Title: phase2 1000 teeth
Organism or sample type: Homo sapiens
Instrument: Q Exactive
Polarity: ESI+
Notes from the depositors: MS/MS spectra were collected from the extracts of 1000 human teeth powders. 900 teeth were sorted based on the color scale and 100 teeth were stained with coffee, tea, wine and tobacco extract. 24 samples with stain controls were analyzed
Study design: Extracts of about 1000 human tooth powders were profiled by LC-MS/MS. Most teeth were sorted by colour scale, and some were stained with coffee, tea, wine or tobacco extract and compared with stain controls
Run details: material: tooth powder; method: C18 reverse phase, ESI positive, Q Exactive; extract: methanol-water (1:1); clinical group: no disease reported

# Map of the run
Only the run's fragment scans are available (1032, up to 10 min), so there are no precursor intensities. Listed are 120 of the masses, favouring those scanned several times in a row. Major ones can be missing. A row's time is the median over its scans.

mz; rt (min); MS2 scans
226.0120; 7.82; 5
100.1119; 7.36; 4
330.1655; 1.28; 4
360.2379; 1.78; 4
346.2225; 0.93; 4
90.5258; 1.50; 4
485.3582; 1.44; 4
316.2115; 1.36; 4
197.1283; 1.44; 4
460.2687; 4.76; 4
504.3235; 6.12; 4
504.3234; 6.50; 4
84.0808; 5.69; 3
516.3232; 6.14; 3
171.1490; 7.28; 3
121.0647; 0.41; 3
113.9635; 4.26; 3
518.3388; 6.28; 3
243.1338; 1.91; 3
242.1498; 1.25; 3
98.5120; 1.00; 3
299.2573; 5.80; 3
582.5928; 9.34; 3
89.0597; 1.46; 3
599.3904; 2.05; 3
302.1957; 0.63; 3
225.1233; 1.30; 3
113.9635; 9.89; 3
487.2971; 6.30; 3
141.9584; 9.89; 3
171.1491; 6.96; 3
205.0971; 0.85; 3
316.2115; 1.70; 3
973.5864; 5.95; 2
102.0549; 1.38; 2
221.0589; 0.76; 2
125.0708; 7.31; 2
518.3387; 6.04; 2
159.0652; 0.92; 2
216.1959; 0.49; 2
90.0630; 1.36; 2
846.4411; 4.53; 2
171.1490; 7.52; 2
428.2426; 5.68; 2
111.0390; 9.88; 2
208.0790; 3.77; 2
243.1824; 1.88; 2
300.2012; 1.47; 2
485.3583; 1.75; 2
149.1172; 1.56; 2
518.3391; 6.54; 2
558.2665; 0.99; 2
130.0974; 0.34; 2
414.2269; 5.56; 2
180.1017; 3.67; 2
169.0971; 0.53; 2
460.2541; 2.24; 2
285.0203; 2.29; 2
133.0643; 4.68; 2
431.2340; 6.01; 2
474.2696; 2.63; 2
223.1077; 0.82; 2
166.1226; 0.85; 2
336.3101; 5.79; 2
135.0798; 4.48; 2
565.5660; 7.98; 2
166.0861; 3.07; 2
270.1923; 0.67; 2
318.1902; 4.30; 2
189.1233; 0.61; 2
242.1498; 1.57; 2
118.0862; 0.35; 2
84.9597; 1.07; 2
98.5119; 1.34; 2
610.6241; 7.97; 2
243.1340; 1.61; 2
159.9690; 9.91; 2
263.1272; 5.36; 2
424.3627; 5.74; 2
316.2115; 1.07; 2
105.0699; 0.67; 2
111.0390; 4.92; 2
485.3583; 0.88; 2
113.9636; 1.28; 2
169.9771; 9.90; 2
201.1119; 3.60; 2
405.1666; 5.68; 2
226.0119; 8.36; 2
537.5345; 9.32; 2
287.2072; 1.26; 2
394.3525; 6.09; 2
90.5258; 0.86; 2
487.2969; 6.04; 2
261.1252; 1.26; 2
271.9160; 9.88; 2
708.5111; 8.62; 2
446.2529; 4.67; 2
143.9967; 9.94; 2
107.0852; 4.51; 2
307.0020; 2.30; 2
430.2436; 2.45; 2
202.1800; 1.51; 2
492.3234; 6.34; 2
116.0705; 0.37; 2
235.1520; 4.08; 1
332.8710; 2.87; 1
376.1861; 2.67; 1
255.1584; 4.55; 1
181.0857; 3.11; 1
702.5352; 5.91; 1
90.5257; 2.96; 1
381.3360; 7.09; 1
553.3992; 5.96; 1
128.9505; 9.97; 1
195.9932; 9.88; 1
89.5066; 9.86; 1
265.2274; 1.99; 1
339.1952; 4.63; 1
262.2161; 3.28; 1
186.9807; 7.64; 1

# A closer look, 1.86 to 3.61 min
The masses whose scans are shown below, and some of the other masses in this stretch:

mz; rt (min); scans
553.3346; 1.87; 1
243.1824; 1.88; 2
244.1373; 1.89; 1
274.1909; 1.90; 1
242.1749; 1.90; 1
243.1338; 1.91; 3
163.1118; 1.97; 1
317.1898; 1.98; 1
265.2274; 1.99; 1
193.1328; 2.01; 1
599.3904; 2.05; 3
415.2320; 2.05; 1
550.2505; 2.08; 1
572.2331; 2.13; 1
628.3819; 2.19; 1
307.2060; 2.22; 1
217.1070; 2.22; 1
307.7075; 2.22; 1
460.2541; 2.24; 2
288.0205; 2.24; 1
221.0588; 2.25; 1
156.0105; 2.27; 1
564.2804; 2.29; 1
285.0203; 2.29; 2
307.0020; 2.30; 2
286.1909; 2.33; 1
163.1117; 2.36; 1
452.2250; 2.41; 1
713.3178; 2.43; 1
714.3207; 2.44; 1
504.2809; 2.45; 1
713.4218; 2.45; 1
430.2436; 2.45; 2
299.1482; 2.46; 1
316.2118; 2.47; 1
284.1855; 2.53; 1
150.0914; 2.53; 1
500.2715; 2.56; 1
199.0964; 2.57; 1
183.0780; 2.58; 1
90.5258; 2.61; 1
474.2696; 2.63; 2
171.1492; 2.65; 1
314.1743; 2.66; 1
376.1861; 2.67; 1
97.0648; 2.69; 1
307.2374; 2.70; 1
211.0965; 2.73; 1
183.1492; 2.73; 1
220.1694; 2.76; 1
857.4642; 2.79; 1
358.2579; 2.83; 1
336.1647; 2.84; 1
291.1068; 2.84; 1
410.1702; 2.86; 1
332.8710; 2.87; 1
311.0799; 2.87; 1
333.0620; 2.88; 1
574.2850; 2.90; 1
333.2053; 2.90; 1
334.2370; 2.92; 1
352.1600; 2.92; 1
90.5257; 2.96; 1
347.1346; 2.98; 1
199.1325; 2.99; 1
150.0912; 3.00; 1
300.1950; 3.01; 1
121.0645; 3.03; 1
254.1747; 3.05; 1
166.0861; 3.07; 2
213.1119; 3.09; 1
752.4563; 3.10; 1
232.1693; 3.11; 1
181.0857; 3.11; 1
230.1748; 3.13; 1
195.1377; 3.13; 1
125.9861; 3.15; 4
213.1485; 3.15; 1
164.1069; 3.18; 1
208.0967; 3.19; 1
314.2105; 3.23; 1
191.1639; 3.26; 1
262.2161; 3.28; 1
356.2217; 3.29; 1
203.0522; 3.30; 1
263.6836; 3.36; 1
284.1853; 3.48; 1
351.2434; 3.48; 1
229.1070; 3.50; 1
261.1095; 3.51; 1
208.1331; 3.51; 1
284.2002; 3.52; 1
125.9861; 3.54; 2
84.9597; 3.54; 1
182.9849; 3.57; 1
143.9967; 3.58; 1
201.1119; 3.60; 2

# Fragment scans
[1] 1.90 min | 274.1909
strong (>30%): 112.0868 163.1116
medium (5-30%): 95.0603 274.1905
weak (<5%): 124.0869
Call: Likely formula C16H23N3O ([M+H]+, ion C16H24N3O+).
Peaks: 95.0603 = C5H7N2+; 112.0868 = C5H10N3+; 163.1116 = C11H15O+; 274.1905 = C16H24N3O+ precursor

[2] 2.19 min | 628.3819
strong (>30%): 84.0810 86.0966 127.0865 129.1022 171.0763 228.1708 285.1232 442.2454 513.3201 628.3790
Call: Likely formula C32H49N7O6 ([M+H]+, ion C32H50N7O6+). Likely class: Polypeptides.
Peaks: 84.0810 = C5H10N+; 86.0966 = C5H12N+; 127.0865 = C6H11N2O+; 129.1022 = C6H13N2O+; 171.0763 = C7H11N2O3+; 228.1708 = C11H22N3O2+; 285.1232 = C16H17N2O3+; 442.2454 = C23H32N5O4+; 628.3790 = C32H50N7O6+ precursor

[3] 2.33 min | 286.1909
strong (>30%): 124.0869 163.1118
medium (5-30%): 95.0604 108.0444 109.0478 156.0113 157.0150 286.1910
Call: Likely formula C17H23N3O ([M+H]+, ion C17H24N3O+).
Peaks: 95.0604 = C5H7N2+; 108.0444 = C6H6NO+; 124.0869 = C6H10N3+; 163.1118 = C11H15O+; 286.1910 = C17H24N3O+ precursor

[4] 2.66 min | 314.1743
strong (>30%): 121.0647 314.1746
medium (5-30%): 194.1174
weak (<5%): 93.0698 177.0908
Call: Composition C19H24NO3+; not identified further.
Peaks: 93.0698 = C7H9+; 121.0647 = C8H9O+; 194.1174 = C11H16NO2+; 314.1746 = C19H24NO3+ precursor

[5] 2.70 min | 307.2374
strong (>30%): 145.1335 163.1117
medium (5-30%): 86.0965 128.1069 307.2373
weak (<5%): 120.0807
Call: Likely formula C18H30N2O2 ([M+H]+, ion C18H31N2O2+).
Peaks: 86.0965 = C5H12N+; 128.1069 = C7H14NO+; 145.1335 = C7H17N2O+; 163.1117 = C11H15O+; 307.2373 = C18H31N2O2+ precursor
Ranked candidates for C18H30N2O2 [M+H]+: CC(C)C(NCc1cccc(C(C)(C)C)c1O)C(=O)N(C)C, p=0.42; other, p=0.58

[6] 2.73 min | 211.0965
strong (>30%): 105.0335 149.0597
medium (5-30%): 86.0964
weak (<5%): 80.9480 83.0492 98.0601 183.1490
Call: [M+H]+ of C11H14O4, probably 2-(2-Hydroxyethoxy)ethyl benzoate, O=C(OCCOCCO)c1ccccc1. Likely class: Benzene and substituted derivatives.
Peaks: 105.0335 = C7H5O+ benzoyl; 149.0597 = C9H9O2+ loss of C2H6O2
Ranked candidates for C11H14O4 [M+H]+: 2-(2-Hydroxyethoxy)ethyl benzoate, O=C(OCCOCCO)c1ccccc1, p=0.75; other, p=0.25

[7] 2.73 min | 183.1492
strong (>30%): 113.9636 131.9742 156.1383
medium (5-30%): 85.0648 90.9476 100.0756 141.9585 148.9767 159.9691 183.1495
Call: Composition C10H19N2O+; not identified further. A better scan would help confirm this. Much of the strong signal is not assigned to this ion.

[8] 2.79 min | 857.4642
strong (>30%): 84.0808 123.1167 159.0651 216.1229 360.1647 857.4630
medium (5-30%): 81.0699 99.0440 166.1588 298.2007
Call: By mass alone: 166.1588 C11H20N+, 123.1167 C9H15+, 99.0440 C5H7O2+, 84.0808 C5H10N+, 81.0699 C6H9+. Often a marker: 84.0808 (lysine or pipecolate immonium); isomers are possible. No formula scored well. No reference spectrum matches.

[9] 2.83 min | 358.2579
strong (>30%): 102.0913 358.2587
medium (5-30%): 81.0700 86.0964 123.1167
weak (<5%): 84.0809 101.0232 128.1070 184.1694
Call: Tentative composition C19H36NO5+.
Peaks: 81.0700 = C6H9+; 84.0809 = C5H10N+; 86.0964 = C5H12N+; 101.0232 = C4H5O3+; 102.0913 = C5H12NO+; 123.1167 = C9H15+; 128.1070 = C7H14NO+; 358.2587 = C19H36NO5+ precursor
Ranked candidates for C19H35NO5 [M+H]+: CCCCOC(=O)CCC(=O)OC1CC(C)(C)N(CCO)C(C)(C)C1 (in silico), p=0.12; other, p=0.88

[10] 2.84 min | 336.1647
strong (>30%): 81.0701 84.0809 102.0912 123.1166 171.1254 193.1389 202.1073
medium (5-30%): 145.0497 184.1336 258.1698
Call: Tentative composition C14H26NO8+. A better scan would help confirm this.
Peaks: 81.0701 = C6H9+; 123.1166 = C9H15+; 145.0497 = C6H9O4+; 184.1336 = C10H18NO2+; 202.1073 = C9H16NO4+; 258.1698 = C13H24NO4+ loss of CH2O4

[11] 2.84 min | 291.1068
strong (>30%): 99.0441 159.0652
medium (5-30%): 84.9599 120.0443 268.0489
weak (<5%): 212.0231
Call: Tentative composition C12H19O8+.
Peaks: 99.0441 = C5H7O2+; 159.0652 = C7H11O4+

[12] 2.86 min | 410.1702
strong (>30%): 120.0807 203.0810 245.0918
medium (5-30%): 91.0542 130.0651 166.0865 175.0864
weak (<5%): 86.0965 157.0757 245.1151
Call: Likely formula C22H23N3O5 ([M+H]+, ion C22H24N3O5+). Likely class: Carboxylic acids and derivatives.
Peaks: 91.0542 = C7H7+; 120.0807 = C8H10N+; 130.0651 = C9H8N+; 166.0865 = C9H12NO2+; 175.0864 = C10H11N2O+; 203.0810 = C11H11N2O2+; 245.0918 = C13H13N2O3+
Ranked candidates for C22H23N3O5 [M+H]+: O=C(CC1NC(=O)C(Cc2ccccc2)NC1=O)NC(Cc1ccccc1)C(=O)O (in silico), p=0.17; other, p=0.83

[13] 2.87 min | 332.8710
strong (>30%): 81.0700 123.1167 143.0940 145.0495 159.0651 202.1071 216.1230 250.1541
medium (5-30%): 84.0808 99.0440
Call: By mass alone: 123.1167 C9H15+, 99.0440 C5H7O2+, 84.0808 C5H10N+, 81.0700 C6H9+. Often a marker: 84.0808 (lysine or pipecolate immonium); isomers are possible. No formula scored well. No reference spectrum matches.

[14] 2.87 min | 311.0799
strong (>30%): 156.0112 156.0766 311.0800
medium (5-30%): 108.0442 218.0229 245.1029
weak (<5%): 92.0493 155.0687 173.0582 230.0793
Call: Neutral formula C12H14N4O4S ([M+H]+); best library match Sulfadimethoxine, SMILES COc1cc(NS(=O)(=O)c2ccc(N)cc2)nc(OC)n1.
Peaks: 92.0493 = C6H6N+; 108.0442 = C6H6NO+; 156.0112 = C6H6NO2S+; 156.0766 = C6H10N3O2+; 218.0229 = C6H8N3O4S+ loss of C6H7N; 245.1029 = C12H13N4O2+ loss of H2O2S; 311.0800 = C12H15N4O4S+ precursor

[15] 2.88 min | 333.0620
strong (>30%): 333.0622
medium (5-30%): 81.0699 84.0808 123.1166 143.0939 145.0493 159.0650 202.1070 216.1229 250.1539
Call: Comes out with scan 14, and the two masses fit one molecule, C12H14N4O4S, as [M+H]+ there and [M+Na]+ here. That would make the ion C12H14N4NaO4S+.

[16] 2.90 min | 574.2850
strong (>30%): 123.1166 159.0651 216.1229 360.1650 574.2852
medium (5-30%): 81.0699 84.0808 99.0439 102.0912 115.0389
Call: Tentative composition C27H44NO12+.
Peaks: 81.0699 = C6H9+; 84.0808 = C5H10N+; 99.0439 = C5H7O2+; 102.0912 = C5H12NO+; 115.0389 = C5H7O3+; 123.1166 = C9H15+; 159.0651 = C7H11O4+; 216.1229 = C10H18NO4+; 360.1650 = C16H26NO8+; 574.2852 = C27H44NO12+ precursor

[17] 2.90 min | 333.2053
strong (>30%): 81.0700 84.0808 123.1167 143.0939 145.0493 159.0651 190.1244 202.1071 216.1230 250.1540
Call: By mass alone: 123.1167 C9H15+, 84.0808 C5H10N+, 81.0700 C6H9+. Often a marker: 84.0808 (lysine or pipecolate immonium); isomers are possible. No formula scored well. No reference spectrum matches.

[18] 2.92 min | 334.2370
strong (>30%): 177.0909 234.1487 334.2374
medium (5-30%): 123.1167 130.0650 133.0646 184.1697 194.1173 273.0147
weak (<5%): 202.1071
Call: Likely formula C20H31NO3 ([M+H]+, ion C20H32NO3+). Likely class: Benzene and substituted derivatives.
Peaks: 123.1167 = C9H15+; 130.0650 = C9H8N+; 133.0646 = C9H9O+; 177.0909 = C11H13O2+; 184.1697 = C11H22NO+; 194.1173 = C11H16NO2+; 234.1487 = C14H20NO2+; 334.2374 = C20H32NO3+ precursor

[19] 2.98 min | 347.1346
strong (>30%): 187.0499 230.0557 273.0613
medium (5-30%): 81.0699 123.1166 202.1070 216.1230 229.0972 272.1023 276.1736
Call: Likely formula C16H18N4O5 ([M+H]+, ion C16H19N4O5+).
Peaks: 81.0699 = C6H9+; 123.1166 = C9H15+; 187.0499 = C10H7N2O2+; 229.0972 = C13H13N2O2+; 230.0557 = C11H8N3O3+; 272.1023 = C14H14N3O3+ loss of C2H5NO2; 273.0613 = C12H9N4O4+ loss of C4H10O

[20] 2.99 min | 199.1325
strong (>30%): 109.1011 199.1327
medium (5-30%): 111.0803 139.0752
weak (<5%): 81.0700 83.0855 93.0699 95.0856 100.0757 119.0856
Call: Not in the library, but it fragments like FA 9:2 offset by +44.0262 = +C2H4O. Formula C11H18O3, [M+H]+. The formula is firmer than the structure.
Peaks: 81.0700 = C6H9+; 83.0855 = C6H11+; 93.0699 = C7H9+; 95.0856 = C7H11+; 109.1011 = C8H13+ loss of C3H6O3; 111.0803 = C7H11O+ loss of C4H8O2; 119.0856 = C9H11+; 139.0752 = C8H11O2+ loss of C3H8O; 199.1327 = C11H19O3+ precursor

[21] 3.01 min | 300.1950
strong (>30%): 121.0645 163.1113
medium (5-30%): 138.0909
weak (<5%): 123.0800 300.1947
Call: Likely formula C19H25NO2 ([M+H]+, ion C19H26NO2+).
Peaks: 121.0645 = C8H9O+; 138.0909 = C8H12NO+; 163.1113 = C11H15O+; 300.1947 = C19H26NO2+ precursor

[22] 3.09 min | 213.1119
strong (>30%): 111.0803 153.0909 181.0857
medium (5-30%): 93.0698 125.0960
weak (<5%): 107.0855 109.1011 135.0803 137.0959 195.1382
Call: Likely formula C11H16O4 ([M+H]+, ion C11H17O4+).
Peaks: 93.0698 = C7H9+; 109.1011 = C8H13+; 111.0803 = C7H11O+; 125.0960 = C8H13O+ loss of C3H4O3; 137.0959 = C9H13O+ loss of C2H4O3; 153.0909 = C9H13O2+ loss of C2H4O2; 181.0857 = C10H13O3+ loss of CH4O

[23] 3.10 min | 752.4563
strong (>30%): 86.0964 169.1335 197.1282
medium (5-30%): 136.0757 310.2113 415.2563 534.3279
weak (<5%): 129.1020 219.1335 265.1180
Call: By mass alone: 169.1335 C9H17N2O+, 136.0757 C8H10NO+, 86.0964 C5H12N+. Often a marker: 136.0757 (tyrosine immonium), 86.0964 (leucine or isoleucine immonium); isomers are possible. No formula scored well. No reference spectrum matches.

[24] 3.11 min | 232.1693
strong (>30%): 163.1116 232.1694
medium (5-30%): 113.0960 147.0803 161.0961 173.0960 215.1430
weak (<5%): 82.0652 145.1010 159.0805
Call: Composition C15H22NO+; not identified further.
Peaks: 82.0652 = C5H8N+; 113.0960 = C7H13O+; 145.1010 = C11H13+ loss of C4H9NO; 147.0803 = C10H11O+ loss of C5H11N; 159.0805 = C11H11O+ loss of C4H11N; 161.0961 = C11H13O+ loss of C4H9N; 163.1116 = C11H15O+ loss of C4H7N; 173.0960 = C12H13O+ loss of C3H9N; 215.1430 = C15H19O+ loss of NH3; 232.1694 = C15H22NO+ precursor

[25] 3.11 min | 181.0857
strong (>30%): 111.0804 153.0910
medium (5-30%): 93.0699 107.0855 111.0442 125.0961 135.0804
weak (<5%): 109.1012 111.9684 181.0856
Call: Composition C10H13O3+; not identified further.
Peaks: 93.0699 = C7H9+ loss of C3H4O3; 107.0855 = C8H11+ loss of C2H2O3; 109.1012 = C8H13+ loss of C2O3; 111.0442 = C6H7O2+ loss of C4H6O; 111.0804 = C7H11O+ loss of C3H2O2; 125.0961 = C8H13O+ loss of C2O2; 135.0804 = C9H11O+ loss of CH2O2; 153.0910 = C9H13O2+ loss of CO; 181.0856 = C10H13O3+ precursor

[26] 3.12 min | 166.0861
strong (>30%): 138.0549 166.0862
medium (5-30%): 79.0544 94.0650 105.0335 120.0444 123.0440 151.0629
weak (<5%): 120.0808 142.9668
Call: Tentatively benzocaine, CCOC(=O)c1ccc(N)cc1 (C9H11NO2, [M+H]+).
Peaks: 79.0544 = C6H7+ loss of C3H5NO2; 94.0650 = C6H8N+ loss of C3H4O2; 105.0335 = C7H5O+ loss of C2H7NO; 120.0444 = C7H6NO+ loss of C2H6O; 120.0808 = C8H10N+ loss of CH2O2; 123.0440 = C7H7O2+ loss of C2H5N; 138.0549 = C7H8NO2+ loss of C2H4; 151.0629 = C8H9NO2+•; 166.0862 = C9H12NO2+ precursor
Ranked candidates for C9H11NO2 [M+H]+: benzocaine, CCOC(=O)c1ccc(N)cc1, p=0.65; Ethyl 3-aminobenzoate, CCOC(=O)c1cccc(N)c1, p=0.10; other, p=0.25

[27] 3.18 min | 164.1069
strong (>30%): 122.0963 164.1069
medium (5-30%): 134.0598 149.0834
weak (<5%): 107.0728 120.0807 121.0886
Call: [M+H]+ of C10H13NO, probably 1-[4-(dimethylamino)phenyl]ethanone, CC(=O)c1ccc(N(C)C)cc1. Likely class: Organooxygen compounds.
Peaks: 122.0963 = C8H12N+ loss of C2H2O; 134.0598 = C8H8NO+ loss of C2H6; 149.0834 = C9H11NO+•; 164.1069 = C10H14NO+ precursor
Ranked candidates for C10H13NO [M+H]+: 1-[4-(dimethylamino)phenyl]ethanone, CC(=O)c1ccc(N(C)C)cc1, p=0.72; 1-[3-(dimethylamino)phenyl]ethanone, CC(=O)c1cccc(N(C)C)c1, p=0.06; other, p=0.22

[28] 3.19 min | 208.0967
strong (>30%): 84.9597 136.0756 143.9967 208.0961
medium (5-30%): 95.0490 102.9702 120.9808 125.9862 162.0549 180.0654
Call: Likely formula C11H13NO3 ([M+H]+, ion C11H14NO3+). Much of the strong signal is not assigned to this ion.

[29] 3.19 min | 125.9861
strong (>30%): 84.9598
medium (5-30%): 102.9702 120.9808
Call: Probably not a sample metabolite as such: calcium adduct ion, CaC3H4NO2+.

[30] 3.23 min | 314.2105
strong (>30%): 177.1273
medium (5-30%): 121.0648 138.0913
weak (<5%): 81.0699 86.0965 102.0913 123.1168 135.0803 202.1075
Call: Likely formula C20H27NO2 ([M+H]+, ion C20H28NO2+).
Peaks: 121.0648 = C8H9O+; 123.1168 = C9H15+; 138.0913 = C8H12NO+; 177.1273 = C12H17O+

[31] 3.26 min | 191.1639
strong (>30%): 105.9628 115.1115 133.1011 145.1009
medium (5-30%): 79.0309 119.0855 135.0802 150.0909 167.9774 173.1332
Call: No formula scored well. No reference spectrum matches.

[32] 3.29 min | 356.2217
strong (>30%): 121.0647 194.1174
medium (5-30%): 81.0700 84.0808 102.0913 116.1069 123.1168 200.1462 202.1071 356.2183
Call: Tentative composition C22H30NO3+.
Peaks: 81.0700 = C6H9+; 84.0808 = C5H10N+; 102.0913 = C5H12NO+; 116.1069 = C6H14NO+; 121.0647 = C8H9O+; 123.1168 = C9H15+; 194.1174 = C11H16NO2+; 356.2183 = C22H30NO3+ precursor

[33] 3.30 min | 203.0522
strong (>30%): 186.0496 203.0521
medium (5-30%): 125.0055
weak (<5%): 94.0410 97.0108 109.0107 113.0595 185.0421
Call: Diphenylsulfoxide, C12H10OS, [M+H]+, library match (level 2). SMILES c1(S(=O)c2ccccc2)ccccc1.
Peaks: 97.0108 = C5H5S+; 109.0107 = C6H5S+ loss of C6H6O; 125.0055 = C6H5OS+ loss of C6H6; 185.0421 = C12H9S+ loss of H2O; 186.0496 = C12H10S+•; 203.0521 = C12H11OS+ precursor

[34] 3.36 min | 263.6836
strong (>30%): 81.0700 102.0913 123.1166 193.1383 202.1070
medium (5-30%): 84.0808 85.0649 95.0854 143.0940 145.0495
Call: No formula scored well. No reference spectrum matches.

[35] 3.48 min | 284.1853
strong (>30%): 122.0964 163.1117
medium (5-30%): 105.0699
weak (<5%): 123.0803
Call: Tentative composition C15H26NO4+.
Peaks: 105.0699 = C8H9+; 163.1117 = C11H15O+

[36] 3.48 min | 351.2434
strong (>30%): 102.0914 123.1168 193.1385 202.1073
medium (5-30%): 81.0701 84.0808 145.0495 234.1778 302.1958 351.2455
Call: By mass alone: 123.1168 C9H15+, 102.0914 C5H12NO+, 84.0808 C5H10N+, 81.0701 C6H9+. Often a marker: 84.0808 (lysine or pipecolate immonium); isomers are possible. No formula scored well. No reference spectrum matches.

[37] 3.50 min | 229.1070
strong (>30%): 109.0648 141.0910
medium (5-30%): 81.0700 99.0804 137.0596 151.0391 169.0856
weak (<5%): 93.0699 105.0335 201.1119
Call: Likely formula C11H16O5 ([M+H]+, ion C11H17O5+).
Peaks: 81.0700 = C6H9+; 99.0804 = C6H11O+; 109.0648 = C7H9O+; 137.0596 = C8H9O2+ loss of C3H8O3; 141.0910 = C8H13O2+ loss of C3H4O3; 151.0391 = C8H7O3+; 169.0856 = C9H13O3+ loss of C2H4O2

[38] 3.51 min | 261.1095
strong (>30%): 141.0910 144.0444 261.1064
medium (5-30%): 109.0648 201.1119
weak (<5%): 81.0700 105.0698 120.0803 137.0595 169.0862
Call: By mass alone: 141.0910 C8H13O2+, 109.0648 C7H9O+. No formula scored well. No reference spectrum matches.

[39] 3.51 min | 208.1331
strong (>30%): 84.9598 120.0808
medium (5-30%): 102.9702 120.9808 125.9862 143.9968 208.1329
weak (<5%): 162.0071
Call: Tentative composition C12H18NO2+.
Peaks: 120.0808 = C8H10N+ loss of C4H8O2; 208.1329 = C12H18NO2+ precursor

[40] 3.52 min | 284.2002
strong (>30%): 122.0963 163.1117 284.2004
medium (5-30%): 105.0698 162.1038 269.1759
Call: Likely formula C19H25NO ([M+H]+, ion C19H26NO+).
Peaks: 105.0698 = C8H9+; 122.0963 = C8H12N+; 163.1117 = C11H15O+; 284.2004 = C19H26NO+ precursor

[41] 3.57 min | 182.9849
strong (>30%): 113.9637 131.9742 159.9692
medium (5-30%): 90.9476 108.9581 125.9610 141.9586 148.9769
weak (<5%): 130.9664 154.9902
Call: Likely inorganic or metal-containing ion.

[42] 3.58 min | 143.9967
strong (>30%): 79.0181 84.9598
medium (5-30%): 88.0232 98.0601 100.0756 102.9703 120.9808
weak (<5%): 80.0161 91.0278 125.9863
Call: Probably not a sample metabolite as such: calcium adduct ion, CaC3H6NO3+.

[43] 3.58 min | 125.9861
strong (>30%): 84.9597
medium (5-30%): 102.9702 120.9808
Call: Probably not a sample metabolite as such: calcium adduct ion, CaC3H4NO2+.

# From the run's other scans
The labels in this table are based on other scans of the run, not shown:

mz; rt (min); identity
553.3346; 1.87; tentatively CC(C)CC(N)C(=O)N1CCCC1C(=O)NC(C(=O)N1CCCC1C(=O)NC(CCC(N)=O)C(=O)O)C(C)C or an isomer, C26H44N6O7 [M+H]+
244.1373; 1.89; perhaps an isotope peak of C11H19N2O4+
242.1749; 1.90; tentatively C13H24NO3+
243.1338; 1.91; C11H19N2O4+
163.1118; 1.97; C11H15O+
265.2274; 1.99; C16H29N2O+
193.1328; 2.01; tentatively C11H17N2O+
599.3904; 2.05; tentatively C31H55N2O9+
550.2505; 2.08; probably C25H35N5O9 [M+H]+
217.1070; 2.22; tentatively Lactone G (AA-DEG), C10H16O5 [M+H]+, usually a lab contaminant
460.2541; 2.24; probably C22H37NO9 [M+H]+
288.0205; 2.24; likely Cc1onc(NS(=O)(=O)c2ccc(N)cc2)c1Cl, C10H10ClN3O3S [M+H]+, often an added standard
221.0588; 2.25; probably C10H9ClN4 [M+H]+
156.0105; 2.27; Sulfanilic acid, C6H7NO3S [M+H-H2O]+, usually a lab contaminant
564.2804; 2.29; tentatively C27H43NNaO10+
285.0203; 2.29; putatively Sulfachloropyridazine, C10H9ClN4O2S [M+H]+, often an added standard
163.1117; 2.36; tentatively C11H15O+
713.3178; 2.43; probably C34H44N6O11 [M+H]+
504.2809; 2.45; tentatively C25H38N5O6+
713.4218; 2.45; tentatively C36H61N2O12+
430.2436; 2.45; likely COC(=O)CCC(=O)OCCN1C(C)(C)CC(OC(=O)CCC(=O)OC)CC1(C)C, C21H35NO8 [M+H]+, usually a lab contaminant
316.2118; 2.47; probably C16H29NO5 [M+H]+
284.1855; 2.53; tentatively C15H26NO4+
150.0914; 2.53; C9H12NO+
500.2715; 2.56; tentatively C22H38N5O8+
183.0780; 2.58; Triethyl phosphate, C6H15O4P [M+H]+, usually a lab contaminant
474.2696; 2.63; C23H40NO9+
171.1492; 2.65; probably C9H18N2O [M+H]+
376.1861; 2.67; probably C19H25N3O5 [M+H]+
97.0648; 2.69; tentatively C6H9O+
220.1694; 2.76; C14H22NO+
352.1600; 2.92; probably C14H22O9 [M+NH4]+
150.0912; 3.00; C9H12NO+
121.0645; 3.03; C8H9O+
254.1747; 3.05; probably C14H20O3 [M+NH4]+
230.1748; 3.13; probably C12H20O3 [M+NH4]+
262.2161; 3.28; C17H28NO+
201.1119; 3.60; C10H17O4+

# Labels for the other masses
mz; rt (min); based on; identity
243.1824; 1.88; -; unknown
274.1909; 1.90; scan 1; probably C16H23N3O [M+H]+
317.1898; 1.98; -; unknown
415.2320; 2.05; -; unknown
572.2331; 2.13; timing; probably [M+Na]+ of the molecule that gives 550.2505 (C25H35N5O9)
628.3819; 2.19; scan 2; probably C32H49N7O6 [M+H]+
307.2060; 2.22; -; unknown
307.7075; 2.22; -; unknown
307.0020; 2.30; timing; probably [M+Na]+ of the molecule that gives 285.0203 (putatively Sulfachloropyridazine), often an added standard
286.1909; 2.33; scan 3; probably C17H23N3O [M+H]+
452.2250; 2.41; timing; probably [M+Na]+ of the molecule that gives 430.2436 (C21H35NO8), usually a lab contaminant
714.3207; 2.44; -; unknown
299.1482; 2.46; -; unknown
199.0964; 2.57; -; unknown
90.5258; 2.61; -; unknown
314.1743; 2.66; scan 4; C19H24NO3+
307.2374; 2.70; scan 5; probably C18H30N2O2 [M+H]+
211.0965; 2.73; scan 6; likely 2-(2-Hydroxyethoxy)ethyl benzoate, C11H14O4 [M+H]+, usually a lab contaminant
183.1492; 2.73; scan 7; probably C10H19N2O+ (the spectrum may be mixed)
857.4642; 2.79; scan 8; unknown
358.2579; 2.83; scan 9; tentatively C19H36NO5+
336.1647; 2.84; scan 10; tentatively C14H26NO8+
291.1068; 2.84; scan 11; tentatively C12H19O8+
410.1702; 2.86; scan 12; probably C22H23N3O5 [M+H]+
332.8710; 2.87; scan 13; unknown
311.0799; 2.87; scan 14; putatively Sulfadimethoxine, C12H14N4O4S [M+H]+, often an added standard
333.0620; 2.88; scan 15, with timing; probably [M+Na]+ of the molecule that gives 311.0799 (putatively Sulfadimethoxine), often an added standard
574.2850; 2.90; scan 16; tentatively C27H44NO12+
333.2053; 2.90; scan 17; unknown
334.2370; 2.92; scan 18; probably C20H31NO3 [M+H]+
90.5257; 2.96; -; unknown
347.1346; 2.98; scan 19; probably C16H18N4O5 [M+H]+
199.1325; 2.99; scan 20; probably C11H18O3 [M+H]+
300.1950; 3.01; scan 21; probably C19H25NO2 [M+H]+
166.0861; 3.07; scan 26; tentatively benzocaine, C9H11NO2 [M+H]+
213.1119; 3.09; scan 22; probably C11H16O4 [M+H]+
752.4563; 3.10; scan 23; unknown
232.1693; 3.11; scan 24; C15H22NO+
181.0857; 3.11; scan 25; C10H13O3+
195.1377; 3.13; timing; probably [M+H-H2O]+ of the molecule that gives 230.1748 (C12H20O3)
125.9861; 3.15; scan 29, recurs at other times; probably a calcium adduct ion (perhaps background, or a peak's tail)
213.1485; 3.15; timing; probably [M+H]+ of the molecule that gives 230.1748 (C12H20O3)
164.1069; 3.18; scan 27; likely 1-[4-(dimethylamino)phenyl]ethanone, C10H13NO [M+H]+
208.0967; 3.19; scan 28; probably C11H13NO3 [M+H]+ (the spectrum may be mixed)
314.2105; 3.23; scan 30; probably C20H27NO2 [M+H]+
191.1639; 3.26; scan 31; unknown
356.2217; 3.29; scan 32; tentatively C22H30NO3+
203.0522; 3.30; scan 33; putatively Diphenylsulfoxide, C12H10OS [M+H]+, usually a lab contaminant
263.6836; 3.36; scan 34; unknown
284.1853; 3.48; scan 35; tentatively C15H26NO4+
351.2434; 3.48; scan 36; unknown
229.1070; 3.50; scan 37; probably C11H16O5 [M+H]+
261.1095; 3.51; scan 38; unknown
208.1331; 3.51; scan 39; tentatively C12H18NO2+
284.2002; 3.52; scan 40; probably C19H25NO [M+H]+
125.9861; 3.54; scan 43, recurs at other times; probably a calcium adduct ion (perhaps background, or a peak's tail)
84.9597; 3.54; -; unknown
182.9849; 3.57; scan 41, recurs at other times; probably an inorganic or metal-containing ion (perhaps background, or a peak's tail)
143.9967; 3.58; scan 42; probably a calcium adduct ion

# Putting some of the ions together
- At 2.08 min, 2 masses probably come from one molecule, C25H35N5O9: 550.2505 [M+H]+ and 572.2331 [M+Na]+.
- At 2.29 min, 2 masses probably come from one molecule, putatively Sulfachloropyridazine (C10H9ClN4O2S), often an added standard: 285.0203 [M+H]+ and 307.0020 [M+Na]+.
- At 2.45 min, 2 masses probably come from one molecule, likely COC(=O)CCC(=O)OCCN1C(C)(C)CC(OC(=O)CCC(=O)OC)CC1(C)C (C21H35NO8), usually a lab contaminant: 430.2436 [M+H]+ and 452.2250 [M+Na]+.
- At 2.87 min, 2 masses probably come from one molecule, putatively Sulfadimethoxine (C12H14N4O4S), often an added standard: 311.0799 [M+H]+ and 333.0620 [M+Na]+.
- At 3.13 min, 3 masses probably come from one molecule, C12H20O3: 230.1748 [M+NH4]+, 213.1485 [M+H]+ and 195.1377 [M+H-H2O]+.